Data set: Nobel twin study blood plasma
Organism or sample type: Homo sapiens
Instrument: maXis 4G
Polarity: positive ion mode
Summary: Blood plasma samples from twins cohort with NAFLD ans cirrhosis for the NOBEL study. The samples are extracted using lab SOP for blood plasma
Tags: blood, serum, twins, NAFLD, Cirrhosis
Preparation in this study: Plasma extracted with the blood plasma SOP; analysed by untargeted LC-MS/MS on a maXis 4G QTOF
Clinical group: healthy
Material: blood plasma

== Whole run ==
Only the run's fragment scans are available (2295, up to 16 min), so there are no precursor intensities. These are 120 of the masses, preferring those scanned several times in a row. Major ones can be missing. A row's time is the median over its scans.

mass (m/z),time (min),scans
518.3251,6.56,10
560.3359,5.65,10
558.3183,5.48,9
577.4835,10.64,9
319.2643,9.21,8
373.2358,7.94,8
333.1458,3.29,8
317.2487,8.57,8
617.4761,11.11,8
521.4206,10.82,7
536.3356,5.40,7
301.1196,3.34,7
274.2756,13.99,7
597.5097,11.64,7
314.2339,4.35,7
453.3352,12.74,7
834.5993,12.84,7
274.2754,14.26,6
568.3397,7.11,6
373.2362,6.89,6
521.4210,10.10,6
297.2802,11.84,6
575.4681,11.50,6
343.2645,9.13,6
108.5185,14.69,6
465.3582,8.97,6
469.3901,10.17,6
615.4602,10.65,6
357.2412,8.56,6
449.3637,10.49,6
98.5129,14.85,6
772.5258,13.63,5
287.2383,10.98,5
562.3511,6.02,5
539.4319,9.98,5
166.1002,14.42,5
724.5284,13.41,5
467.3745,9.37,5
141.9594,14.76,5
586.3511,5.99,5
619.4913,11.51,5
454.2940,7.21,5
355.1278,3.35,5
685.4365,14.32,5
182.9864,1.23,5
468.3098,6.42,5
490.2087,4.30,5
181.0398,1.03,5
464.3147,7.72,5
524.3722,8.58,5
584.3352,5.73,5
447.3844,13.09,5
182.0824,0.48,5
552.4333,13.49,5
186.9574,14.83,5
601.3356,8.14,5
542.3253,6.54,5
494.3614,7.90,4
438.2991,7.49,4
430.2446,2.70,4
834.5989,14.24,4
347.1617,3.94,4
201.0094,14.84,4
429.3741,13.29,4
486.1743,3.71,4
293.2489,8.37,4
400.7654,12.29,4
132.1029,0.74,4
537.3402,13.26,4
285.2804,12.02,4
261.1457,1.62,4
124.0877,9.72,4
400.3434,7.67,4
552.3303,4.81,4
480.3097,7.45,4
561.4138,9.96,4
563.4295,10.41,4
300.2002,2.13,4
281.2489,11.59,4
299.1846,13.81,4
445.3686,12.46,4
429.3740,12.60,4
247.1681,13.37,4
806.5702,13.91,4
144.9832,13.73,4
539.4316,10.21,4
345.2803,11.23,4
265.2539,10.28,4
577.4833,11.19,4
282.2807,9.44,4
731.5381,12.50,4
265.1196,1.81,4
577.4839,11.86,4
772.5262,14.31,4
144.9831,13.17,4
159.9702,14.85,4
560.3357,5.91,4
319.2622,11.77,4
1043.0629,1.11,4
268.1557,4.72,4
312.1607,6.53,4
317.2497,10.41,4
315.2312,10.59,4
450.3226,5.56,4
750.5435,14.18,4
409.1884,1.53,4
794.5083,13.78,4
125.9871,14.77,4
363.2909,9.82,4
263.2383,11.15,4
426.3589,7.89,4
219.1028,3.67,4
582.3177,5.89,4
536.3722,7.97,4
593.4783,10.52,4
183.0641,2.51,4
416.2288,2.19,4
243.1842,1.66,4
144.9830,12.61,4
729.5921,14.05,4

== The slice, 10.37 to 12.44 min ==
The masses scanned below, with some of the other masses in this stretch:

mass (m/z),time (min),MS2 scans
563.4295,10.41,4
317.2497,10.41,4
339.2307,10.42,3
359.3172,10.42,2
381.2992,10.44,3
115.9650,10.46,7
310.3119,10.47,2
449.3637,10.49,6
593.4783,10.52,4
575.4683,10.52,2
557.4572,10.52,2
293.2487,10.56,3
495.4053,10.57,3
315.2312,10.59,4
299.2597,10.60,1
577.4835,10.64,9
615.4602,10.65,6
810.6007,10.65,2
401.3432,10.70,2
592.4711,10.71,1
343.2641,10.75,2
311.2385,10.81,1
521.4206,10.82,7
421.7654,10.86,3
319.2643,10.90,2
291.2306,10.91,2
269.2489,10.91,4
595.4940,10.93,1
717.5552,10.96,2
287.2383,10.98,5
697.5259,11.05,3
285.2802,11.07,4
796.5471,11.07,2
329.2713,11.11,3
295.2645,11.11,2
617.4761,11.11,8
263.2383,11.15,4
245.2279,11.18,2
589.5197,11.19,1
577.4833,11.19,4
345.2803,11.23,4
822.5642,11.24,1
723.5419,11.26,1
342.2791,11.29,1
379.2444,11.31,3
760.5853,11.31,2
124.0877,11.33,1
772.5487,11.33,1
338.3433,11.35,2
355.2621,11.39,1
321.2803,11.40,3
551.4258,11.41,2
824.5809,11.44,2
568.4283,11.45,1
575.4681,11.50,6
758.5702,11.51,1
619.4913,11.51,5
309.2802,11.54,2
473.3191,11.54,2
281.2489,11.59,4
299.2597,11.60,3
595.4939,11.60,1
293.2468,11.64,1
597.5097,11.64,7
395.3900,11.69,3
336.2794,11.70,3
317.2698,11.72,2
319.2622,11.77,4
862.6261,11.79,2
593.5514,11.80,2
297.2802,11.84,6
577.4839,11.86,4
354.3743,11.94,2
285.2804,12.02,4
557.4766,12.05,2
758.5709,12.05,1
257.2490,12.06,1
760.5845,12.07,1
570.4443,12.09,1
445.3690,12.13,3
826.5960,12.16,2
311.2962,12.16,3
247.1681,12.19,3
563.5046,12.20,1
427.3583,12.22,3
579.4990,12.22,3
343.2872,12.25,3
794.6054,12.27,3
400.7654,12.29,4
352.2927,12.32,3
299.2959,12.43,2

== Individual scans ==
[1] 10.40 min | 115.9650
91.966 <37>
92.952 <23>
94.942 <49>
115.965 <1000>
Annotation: Likely inorganic or metal-containing ion. A better scan would help confirm this. (p = 0.74)

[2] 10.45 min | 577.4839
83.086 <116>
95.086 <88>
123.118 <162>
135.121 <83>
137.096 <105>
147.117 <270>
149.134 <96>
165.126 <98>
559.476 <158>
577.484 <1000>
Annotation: Ion formula probably C36H65O5+. (p = 0.75).
Chance of each structure for C36H64O5 [M+H]+: CCCCCC(=O)OC1CCC2(C)C(CCC3(C)C2CC(O)C2C(C(C)(O)CCCC(C)(C)O)CCC23C)C1(C)C, p=14% | CC1CC(C)(C)C2CCC3(C)C(CCC4C5(C)CCC(C(C)C(O)CC(O)C(O)C(O)CO)C5CCC43C)C2(C)C1, p=6% | CC1CC(C)(C)C2CCC3(C)C(CCC4C5(C)CCC(C(C)CC(O)C(O)C(O)C(O)CO)C5CCC43C)C2(C)C1, p=5% | none of these, p=75%
Assigned peaks: m/z 83.086 C6H11+ | m/z 95.086 C7H11+ | m/z 123.118 C9H15+ | m/z 137.096 C9H13O+ | m/z 147.117 C11H15+ | m/z 149.134 C11H17+ | m/z 559.476 C36H63O4+ (H2O lost) | m/z 577.484 precursor

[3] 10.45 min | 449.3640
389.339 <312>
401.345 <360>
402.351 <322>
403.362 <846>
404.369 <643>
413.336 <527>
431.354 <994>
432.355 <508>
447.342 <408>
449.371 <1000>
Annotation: Precursor loses H2O to 431.354, CH2O2 to 403.362. Formula candidates: C28H49O4+ 0.91. The first would be C28H48O4 as [M+H]+. If C28H49O4+: peaks explained: 431.354 C28H47O3+, 403.362 C27H47O2+, 401.345 C27H45O2+. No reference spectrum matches.

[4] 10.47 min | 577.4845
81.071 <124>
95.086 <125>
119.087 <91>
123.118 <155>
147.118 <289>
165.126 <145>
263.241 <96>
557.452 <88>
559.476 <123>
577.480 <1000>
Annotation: Ion formula probably C36H65O5+. (p = 0.53).
Assigned peaks: m/z 81.071 C6H9+ | m/z 95.086 C7H11+ | m/z 119.087 C9H11+ | m/z 123.118 C9H15+ | m/z 147.118 C11H15+ | m/z 559.476 C36H63O4+ (H2O lost) | m/z 577.480 precursor

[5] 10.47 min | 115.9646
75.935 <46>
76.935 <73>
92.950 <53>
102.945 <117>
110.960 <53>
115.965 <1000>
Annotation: Likely inorganic or metal-containing ion. (p = 0.80)

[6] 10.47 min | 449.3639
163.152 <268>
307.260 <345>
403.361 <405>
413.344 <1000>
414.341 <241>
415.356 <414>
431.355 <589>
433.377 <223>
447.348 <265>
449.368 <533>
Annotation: Ion formula probably C28H49O4+.

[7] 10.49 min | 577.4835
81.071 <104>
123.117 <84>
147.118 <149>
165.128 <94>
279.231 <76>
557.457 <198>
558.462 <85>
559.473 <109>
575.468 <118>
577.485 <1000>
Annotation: Ion formula probably C36H65O5+. (p = 0.51).
Assigned peaks: m/z 81.071 C6H9+ | m/z 123.117 C9H15+ | m/z 147.118 C11H15+ | m/z 165.128 C11H17O+ | m/z 279.231 C18H31O2+ | m/z 559.473 C36H63O4+ (H2O lost) | m/z 577.485 precursor

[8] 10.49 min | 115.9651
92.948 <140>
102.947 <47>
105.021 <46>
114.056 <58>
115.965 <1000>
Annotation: Likely inorganic or metal-containing ion. A better scan would help confirm this. (p = 0.78)

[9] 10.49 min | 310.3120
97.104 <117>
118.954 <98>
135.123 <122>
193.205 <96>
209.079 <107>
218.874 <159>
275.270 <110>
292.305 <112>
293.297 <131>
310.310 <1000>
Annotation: Ion formula C20H40NO+; adduct and structure open. A better scan would help confirm this.

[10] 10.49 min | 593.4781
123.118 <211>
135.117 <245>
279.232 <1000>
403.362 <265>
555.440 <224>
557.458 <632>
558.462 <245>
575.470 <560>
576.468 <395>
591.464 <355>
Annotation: Ion formula probably C36H65O6+. (p = 0.76).
Assigned peaks: m/z 123.118 C9H15+ | m/z 135.117 C10H15+ | m/z 279.232 C18H31O2+ | m/z 403.362 C27H47O2+ (C9H18O4 lost) | m/z 557.458 C36H61O4+ (2 H2O lost) | m/z 575.470 C36H63O5+ (H2O lost)

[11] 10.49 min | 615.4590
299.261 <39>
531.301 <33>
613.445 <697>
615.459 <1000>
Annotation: Ion formula probably C36H64NaO6+. A better scan would help confirm this.

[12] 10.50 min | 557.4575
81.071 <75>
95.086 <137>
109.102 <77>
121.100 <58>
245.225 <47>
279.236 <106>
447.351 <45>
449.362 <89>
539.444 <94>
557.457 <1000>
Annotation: Ion formula probably C36H61O4+. (p = 0.55).
Assigned peaks: m/z 81.071 C6H9+ | m/z 95.086 C7H11+ | m/z 109.102 C8H13+ | m/z 279.236 C18H31O2+ | m/z 447.351 C28H47O4+ (C8H14 lost) | m/z 449.362 C28H49O4+ (C8H12 lost) | m/z 539.444 C36H59O3+ (H2O lost) | m/z 557.457 precursor

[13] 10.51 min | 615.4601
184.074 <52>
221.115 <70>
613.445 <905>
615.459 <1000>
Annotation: Ion formula probably C36H64NaO6+. A better scan would help confirm this.

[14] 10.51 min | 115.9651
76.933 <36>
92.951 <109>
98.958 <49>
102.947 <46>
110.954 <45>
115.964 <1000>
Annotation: Likely inorganic or metal-containing ion. A better scan would help confirm this. (p = 0.75)

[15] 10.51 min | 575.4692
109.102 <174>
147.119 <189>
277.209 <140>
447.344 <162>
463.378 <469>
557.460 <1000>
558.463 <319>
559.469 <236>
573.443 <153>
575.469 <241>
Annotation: Ion formula probably C36H63O5+. (p = 0.64).
Assigned peaks: m/z 109.102 C8H13+ | m/z 147.119 C11H15+ | m/z 463.378 C29H51O4+ (C7H12O lost) | m/z 557.460 C36H61O4+ (H2O lost) | m/z 575.469 precursor

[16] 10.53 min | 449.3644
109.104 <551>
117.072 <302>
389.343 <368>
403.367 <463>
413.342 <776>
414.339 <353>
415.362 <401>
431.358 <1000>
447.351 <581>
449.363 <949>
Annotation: Ion formula C28H49O4+; adduct and structure open. Some main peaks are unassigned, so the spectrum may be mixed.

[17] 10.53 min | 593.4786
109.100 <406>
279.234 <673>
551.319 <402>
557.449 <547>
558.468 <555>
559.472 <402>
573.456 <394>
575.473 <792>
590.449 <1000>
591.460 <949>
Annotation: Ion formula probably C36H65O6+. A better scan would help confirm this.

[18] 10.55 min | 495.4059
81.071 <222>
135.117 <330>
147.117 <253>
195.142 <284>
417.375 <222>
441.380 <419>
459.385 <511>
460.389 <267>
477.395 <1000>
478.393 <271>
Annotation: Ion formula probably C30H55O5+. (p = 0.80).
Assigned peaks: m/z 81.071 C6H9+ | m/z 135.117 C10H15+ | m/z 147.117 C11H15+ | m/z 417.375 C28H49O2+ (C2H6O3 lost) | m/z 459.385 C30H51O3+ (2 H2O lost) | m/z 477.395 C30H53O4+ (H2O lost)

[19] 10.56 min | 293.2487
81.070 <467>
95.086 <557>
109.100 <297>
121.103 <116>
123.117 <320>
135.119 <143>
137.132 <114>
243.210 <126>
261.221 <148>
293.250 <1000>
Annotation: A weak lead: FA 18:3 methyl ester, C19H32O2, [M+H]+. (p = 0.51).
Assigned peaks: m/z 81.070 C6H9+ | m/z 95.086 C7H11+ (C12H22O2 lost) | m/z 121.103 C9H13+ (C10H20O2 lost) | m/z 123.117 C9H15+ (C10H18O2 lost) | m/z 137.132 C10H17+ (C9H16O2 lost) | m/z 243.210 C18H27+ | m/z 261.221 C18H29O+ (CH4O lost) | m/z 293.250 precursor

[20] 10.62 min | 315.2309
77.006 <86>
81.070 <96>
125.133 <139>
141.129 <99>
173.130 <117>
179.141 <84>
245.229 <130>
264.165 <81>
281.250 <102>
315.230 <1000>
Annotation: Comes out with scan 19, and together they fit one molecule, C19H32O2, as [M+H]+ there and [M+Na]+ here. That would make the ion C19H32NaO2+.

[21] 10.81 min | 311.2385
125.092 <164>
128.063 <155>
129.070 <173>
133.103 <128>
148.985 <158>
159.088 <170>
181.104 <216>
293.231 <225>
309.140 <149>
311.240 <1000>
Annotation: Ion formula probably C22H31O+.

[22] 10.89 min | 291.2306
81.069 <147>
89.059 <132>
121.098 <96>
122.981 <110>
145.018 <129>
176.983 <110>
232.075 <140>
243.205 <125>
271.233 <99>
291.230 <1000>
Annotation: Ion formula C17H32NaO2+; adduct and structure open. Another ion of the same compound would help confirm this.

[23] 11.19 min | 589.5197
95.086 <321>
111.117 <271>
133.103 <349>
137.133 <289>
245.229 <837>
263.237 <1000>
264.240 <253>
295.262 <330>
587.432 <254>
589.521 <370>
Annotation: Ion formula probably C38H69O4+.
Assigned peaks: m/z 95.086 C7H11+ | m/z 111.117 C8H15+ | m/z 133.103 C10H13+ | m/z 137.133 C10H17+ | m/z 245.229 C18H29+ | m/z 263.237 C18H31O+ | m/z 295.262 C19H35O2+ | m/z 589.521 precursor

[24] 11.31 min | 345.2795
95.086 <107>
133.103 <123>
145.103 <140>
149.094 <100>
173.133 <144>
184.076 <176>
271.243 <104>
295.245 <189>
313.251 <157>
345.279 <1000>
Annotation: Fragments with one fitting formula: 95.086 C7H11+. Formula: undetermined. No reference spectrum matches.

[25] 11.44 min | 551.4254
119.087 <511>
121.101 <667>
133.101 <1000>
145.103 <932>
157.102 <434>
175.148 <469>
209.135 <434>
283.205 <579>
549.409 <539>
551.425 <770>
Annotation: Ion formula probably C40H55O+. (p = 0.50).
Assigned peaks: m/z 119.087 C9H11+ | m/z 121.101 C9H13+ | m/z 133.101 C10H13+ | m/z 145.103 C11H13+ | m/z 157.102 C12H13+ | m/z 175.148 C13H19+ | m/z 209.135 C16H17+ | m/z 551.425 precursor

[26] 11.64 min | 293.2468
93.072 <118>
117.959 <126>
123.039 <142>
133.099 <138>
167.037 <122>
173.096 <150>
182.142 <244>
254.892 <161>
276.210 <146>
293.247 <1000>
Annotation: Ion formula C17H34NaO2+; adduct and structure open. Another ion of the same compound would help confirm this.

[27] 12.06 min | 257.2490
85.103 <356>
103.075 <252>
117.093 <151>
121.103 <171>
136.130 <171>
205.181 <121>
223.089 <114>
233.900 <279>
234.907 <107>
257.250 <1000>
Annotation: Ion formula probably C16H33O2+. May be an in-source fragment.

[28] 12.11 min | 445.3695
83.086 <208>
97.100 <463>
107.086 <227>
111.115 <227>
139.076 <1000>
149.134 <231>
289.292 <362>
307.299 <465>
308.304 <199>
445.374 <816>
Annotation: Ion formula C29H49O3+; adduct and structure open. A better scan would help confirm this. (p = 0.94).
Assigned peaks: m/z 83.086 C6H11+ | m/z 97.100 C7H13+ | m/z 107.086 C8H11+ | m/z 139.076 C8H11O2+ | m/z 149.134 C11H17+ | m/z 289.292 C21H37+ (C8H12O3 lost) | m/z 307.299 C21H39O+ (C8H10O2 lost) | m/z 445.374 precursor

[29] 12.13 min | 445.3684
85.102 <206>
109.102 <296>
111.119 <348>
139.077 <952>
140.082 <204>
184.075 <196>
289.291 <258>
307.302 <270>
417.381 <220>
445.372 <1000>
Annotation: Ion formula probably C29H49O3+. (p = 0.55).
Assigned peaks: m/z 85.102 C6H13+ | m/z 109.102 C8H13+ | m/z 111.119 C8H15+ | m/z 139.077 C8H11O2+ | m/z 289.291 C21H37+ (C8H12O3 lost) | m/z 307.302 C21H39O+ (C8H10O2 lost) | m/z 445.372 precursor

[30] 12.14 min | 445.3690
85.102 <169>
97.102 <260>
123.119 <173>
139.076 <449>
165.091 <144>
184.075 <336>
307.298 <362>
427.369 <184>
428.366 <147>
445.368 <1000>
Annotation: Fragments with one fitting formula: 123.119 C9H15+, 97.102 C7H13+, 85.102 C6H13+. Formula: undetermined. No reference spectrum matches.

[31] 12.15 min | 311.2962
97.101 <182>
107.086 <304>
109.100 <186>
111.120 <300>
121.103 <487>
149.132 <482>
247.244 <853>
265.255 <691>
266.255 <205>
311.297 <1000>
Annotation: C20H39O2+; most likely C20H38O2 as [M+H]+. No structure assigned. (p = 0.74). Likely class: Fatty Acyls.
Assigned peaks: m/z 97.101 C7H13+ | m/z 107.086 C8H11+ | m/z 121.103 C9H13+ | m/z 149.132 C11H17+ | m/z 247.244 C18H31+ | m/z 265.255 C18H33O+ (C2H6O lost) | m/z 311.297 precursor

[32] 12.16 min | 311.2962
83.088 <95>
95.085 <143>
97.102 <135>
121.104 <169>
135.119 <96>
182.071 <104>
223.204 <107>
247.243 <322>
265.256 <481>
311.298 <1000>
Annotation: Likely the lipid FA 18:1 ethyl ester (C20H38O2, [M+H]+). (p = 0.88).
Assigned peaks: m/z 95.085 C7H11+ | m/z 97.102 C7H13+ | m/z 135.119 C10H15+ | m/z 247.243 C18H31+ | m/z 265.256 C18H33O+ (C2H6O lost) | m/z 311.298 precursor

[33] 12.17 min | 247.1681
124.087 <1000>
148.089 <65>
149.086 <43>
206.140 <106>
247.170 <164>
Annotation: Ion formula probably C12H19N6+. A better scan would help confirm this. (p = 0.90).
Assigned peaks: m/z 124.087 C6H10N3+ (C6H9N3 lost) | m/z 148.089 C8H10N3+ (C4H9N3 lost) | m/z 206.140 C10H16N5+ (C2H3N lost) | m/z 247.170 precursor

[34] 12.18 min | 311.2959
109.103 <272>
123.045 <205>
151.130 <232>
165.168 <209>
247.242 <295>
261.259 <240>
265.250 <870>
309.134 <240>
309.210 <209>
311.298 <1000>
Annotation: Ion formula probably C20H39O2+.

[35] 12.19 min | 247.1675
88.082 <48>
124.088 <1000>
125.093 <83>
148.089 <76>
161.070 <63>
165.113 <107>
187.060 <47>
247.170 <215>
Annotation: Ion formula probably C12H19N6+. (p = 0.74).
Assigned peaks: m/z 124.088 C6H10N3+ (C6H9N3 lost) | m/z 148.089 C8H10N3+ (C4H9N3 lost) | m/z 165.113 C8H13N4+ (C4H6N2 lost) | m/z 247.170 precursor

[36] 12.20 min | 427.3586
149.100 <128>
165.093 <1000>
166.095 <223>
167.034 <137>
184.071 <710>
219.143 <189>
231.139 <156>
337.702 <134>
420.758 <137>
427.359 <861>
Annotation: Formula: undetermined. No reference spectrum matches.

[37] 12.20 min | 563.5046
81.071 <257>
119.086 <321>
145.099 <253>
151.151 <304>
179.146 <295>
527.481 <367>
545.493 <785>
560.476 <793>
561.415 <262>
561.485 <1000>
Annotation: Precursor loses H2O to 545.493. Fragments with one fitting formula: 119.086 C9H11+, 81.071 C6H9+. Formula: undetermined. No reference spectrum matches.

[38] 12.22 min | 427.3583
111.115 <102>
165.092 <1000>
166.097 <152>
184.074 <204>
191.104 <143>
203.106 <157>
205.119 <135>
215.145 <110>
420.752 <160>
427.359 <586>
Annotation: Ion formula probably C29H47O2+. (p = 0.55).
Chance of each structure for C29H46O2 [M+H]+: CC(C)=CCCC(C)=CCCC(C)CCCC1(C)CCc2c(C)c(O)c(C)c(C)c2O1, p=21% | none of these, p=79%
Assigned peaks: m/z 165.092 C10H13O2+ | m/z 203.106 C13H15O2+ | m/z 215.145 C15H19O+ | m/z 427.359 precursor

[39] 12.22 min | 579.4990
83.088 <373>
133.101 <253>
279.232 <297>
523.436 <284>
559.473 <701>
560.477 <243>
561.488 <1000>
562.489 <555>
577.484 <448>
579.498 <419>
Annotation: Ion formula probably C36H67O5+.

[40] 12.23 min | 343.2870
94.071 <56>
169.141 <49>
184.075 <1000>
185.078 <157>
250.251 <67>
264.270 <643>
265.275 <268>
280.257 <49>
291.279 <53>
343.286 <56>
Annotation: Formula candidates: C21H35N4+ 0.10. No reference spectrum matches.

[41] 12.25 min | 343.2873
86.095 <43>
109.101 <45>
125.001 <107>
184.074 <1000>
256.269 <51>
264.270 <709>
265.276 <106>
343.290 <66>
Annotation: Formula candidates: C21H35N4+ 0.18. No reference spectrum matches.

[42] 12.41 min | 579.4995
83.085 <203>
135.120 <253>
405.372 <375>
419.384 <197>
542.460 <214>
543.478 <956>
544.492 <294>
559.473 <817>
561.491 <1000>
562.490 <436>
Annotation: Ion formula probably C36H67O5+.

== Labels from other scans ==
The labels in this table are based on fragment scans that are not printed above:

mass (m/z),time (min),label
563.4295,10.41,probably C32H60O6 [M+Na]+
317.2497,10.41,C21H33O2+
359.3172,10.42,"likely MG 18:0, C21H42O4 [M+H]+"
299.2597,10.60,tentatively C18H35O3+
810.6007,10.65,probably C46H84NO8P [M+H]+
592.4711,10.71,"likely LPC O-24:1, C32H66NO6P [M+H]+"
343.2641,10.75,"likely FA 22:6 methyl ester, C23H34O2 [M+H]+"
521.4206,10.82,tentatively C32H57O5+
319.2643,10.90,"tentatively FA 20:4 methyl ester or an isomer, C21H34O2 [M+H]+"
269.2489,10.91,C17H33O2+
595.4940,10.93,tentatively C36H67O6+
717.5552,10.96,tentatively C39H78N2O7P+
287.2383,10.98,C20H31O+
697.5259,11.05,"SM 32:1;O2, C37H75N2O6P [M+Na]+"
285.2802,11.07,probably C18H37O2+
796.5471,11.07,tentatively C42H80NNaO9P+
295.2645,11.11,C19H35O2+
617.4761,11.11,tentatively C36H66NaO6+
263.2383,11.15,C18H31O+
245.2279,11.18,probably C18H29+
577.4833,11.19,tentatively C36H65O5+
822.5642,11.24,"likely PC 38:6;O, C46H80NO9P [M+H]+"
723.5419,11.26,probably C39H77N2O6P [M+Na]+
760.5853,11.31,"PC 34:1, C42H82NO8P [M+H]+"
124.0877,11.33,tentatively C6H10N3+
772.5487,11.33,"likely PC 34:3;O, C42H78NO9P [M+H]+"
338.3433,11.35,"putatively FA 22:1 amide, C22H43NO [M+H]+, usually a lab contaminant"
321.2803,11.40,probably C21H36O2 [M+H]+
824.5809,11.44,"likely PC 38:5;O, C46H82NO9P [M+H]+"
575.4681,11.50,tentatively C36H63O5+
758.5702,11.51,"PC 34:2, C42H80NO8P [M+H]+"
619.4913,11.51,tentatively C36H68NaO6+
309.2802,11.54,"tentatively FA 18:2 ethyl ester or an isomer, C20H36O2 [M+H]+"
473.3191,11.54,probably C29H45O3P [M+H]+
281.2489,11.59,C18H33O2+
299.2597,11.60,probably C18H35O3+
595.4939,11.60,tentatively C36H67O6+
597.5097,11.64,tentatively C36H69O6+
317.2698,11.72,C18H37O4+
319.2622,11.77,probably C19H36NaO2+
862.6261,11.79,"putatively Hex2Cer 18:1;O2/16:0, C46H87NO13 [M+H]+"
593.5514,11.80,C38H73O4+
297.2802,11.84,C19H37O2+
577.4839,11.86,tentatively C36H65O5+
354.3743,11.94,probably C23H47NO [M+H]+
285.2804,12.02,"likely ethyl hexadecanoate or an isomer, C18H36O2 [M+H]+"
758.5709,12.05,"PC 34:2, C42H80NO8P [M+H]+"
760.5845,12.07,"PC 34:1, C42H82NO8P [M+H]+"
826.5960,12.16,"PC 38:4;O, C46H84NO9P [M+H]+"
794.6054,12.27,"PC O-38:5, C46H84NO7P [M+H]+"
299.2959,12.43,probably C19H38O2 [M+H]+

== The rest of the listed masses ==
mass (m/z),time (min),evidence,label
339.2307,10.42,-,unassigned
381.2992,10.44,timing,probably [M+Na]+ of the molecule that gives 359.3172 (likely MG 18:0)
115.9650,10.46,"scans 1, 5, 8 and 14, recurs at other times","probably an inorganic or metal-containing ion (perhaps background, or a peak's tail)"
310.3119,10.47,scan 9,probably C20H40NO+
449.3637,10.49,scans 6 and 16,tentatively C28H49O4+
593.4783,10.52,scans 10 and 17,tentatively C36H65O6+
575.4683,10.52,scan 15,tentatively C36H63O5+
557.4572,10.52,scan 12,tentatively C36H61O4+
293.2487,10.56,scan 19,"tentatively FA 18:3 methyl ester, C19H32O2 [M+H]+"
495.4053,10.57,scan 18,tentatively C30H55O5+
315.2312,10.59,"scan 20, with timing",probably [M+Na]+ of the molecule that gives 293.2487 (tentatively FA 18:3 methyl ester)
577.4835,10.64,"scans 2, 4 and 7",tentatively C36H65O5+
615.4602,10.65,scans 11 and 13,tentatively C36H64NaO6+
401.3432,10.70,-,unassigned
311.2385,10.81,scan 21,tentatively C22H31O+
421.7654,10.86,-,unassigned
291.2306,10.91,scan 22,probably C17H32NaO2+
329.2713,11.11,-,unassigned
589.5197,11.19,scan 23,tentatively C38H69O4+
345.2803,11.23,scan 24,unassigned
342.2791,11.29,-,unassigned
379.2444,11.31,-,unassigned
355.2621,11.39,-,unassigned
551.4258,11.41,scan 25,tentatively C40H55O+
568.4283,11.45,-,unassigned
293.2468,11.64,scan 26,probably C17H34NaO2+
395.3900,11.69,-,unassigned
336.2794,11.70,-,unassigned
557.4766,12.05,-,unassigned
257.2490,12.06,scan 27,tentatively C16H33O2+
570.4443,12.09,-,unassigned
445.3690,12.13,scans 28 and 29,probably C29H49O3+
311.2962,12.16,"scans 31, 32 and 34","likely FA 18:1 ethyl ester, C20H38O2 [M+H]+"
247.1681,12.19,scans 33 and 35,tentatively C12H19N6+
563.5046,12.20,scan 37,unassigned
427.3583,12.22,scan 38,tentatively C29H47O2+
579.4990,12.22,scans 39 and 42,tentatively C36H67O5+
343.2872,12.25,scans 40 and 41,unassigned
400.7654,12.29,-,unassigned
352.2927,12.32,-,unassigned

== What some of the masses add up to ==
- At 10.42 min, 2 masses probably come from one molecule, likely MG 18:0 (C21H42O4): 359.3172 [M+H]+ and 381.2992 [M+Na]+.
- At 10.56 min, 2 masses probably come from one molecule, tentatively FA 18:3 methyl ester (C19H32O2): 293.2487 [M+H]+ and 315.2312 [M+Na]+.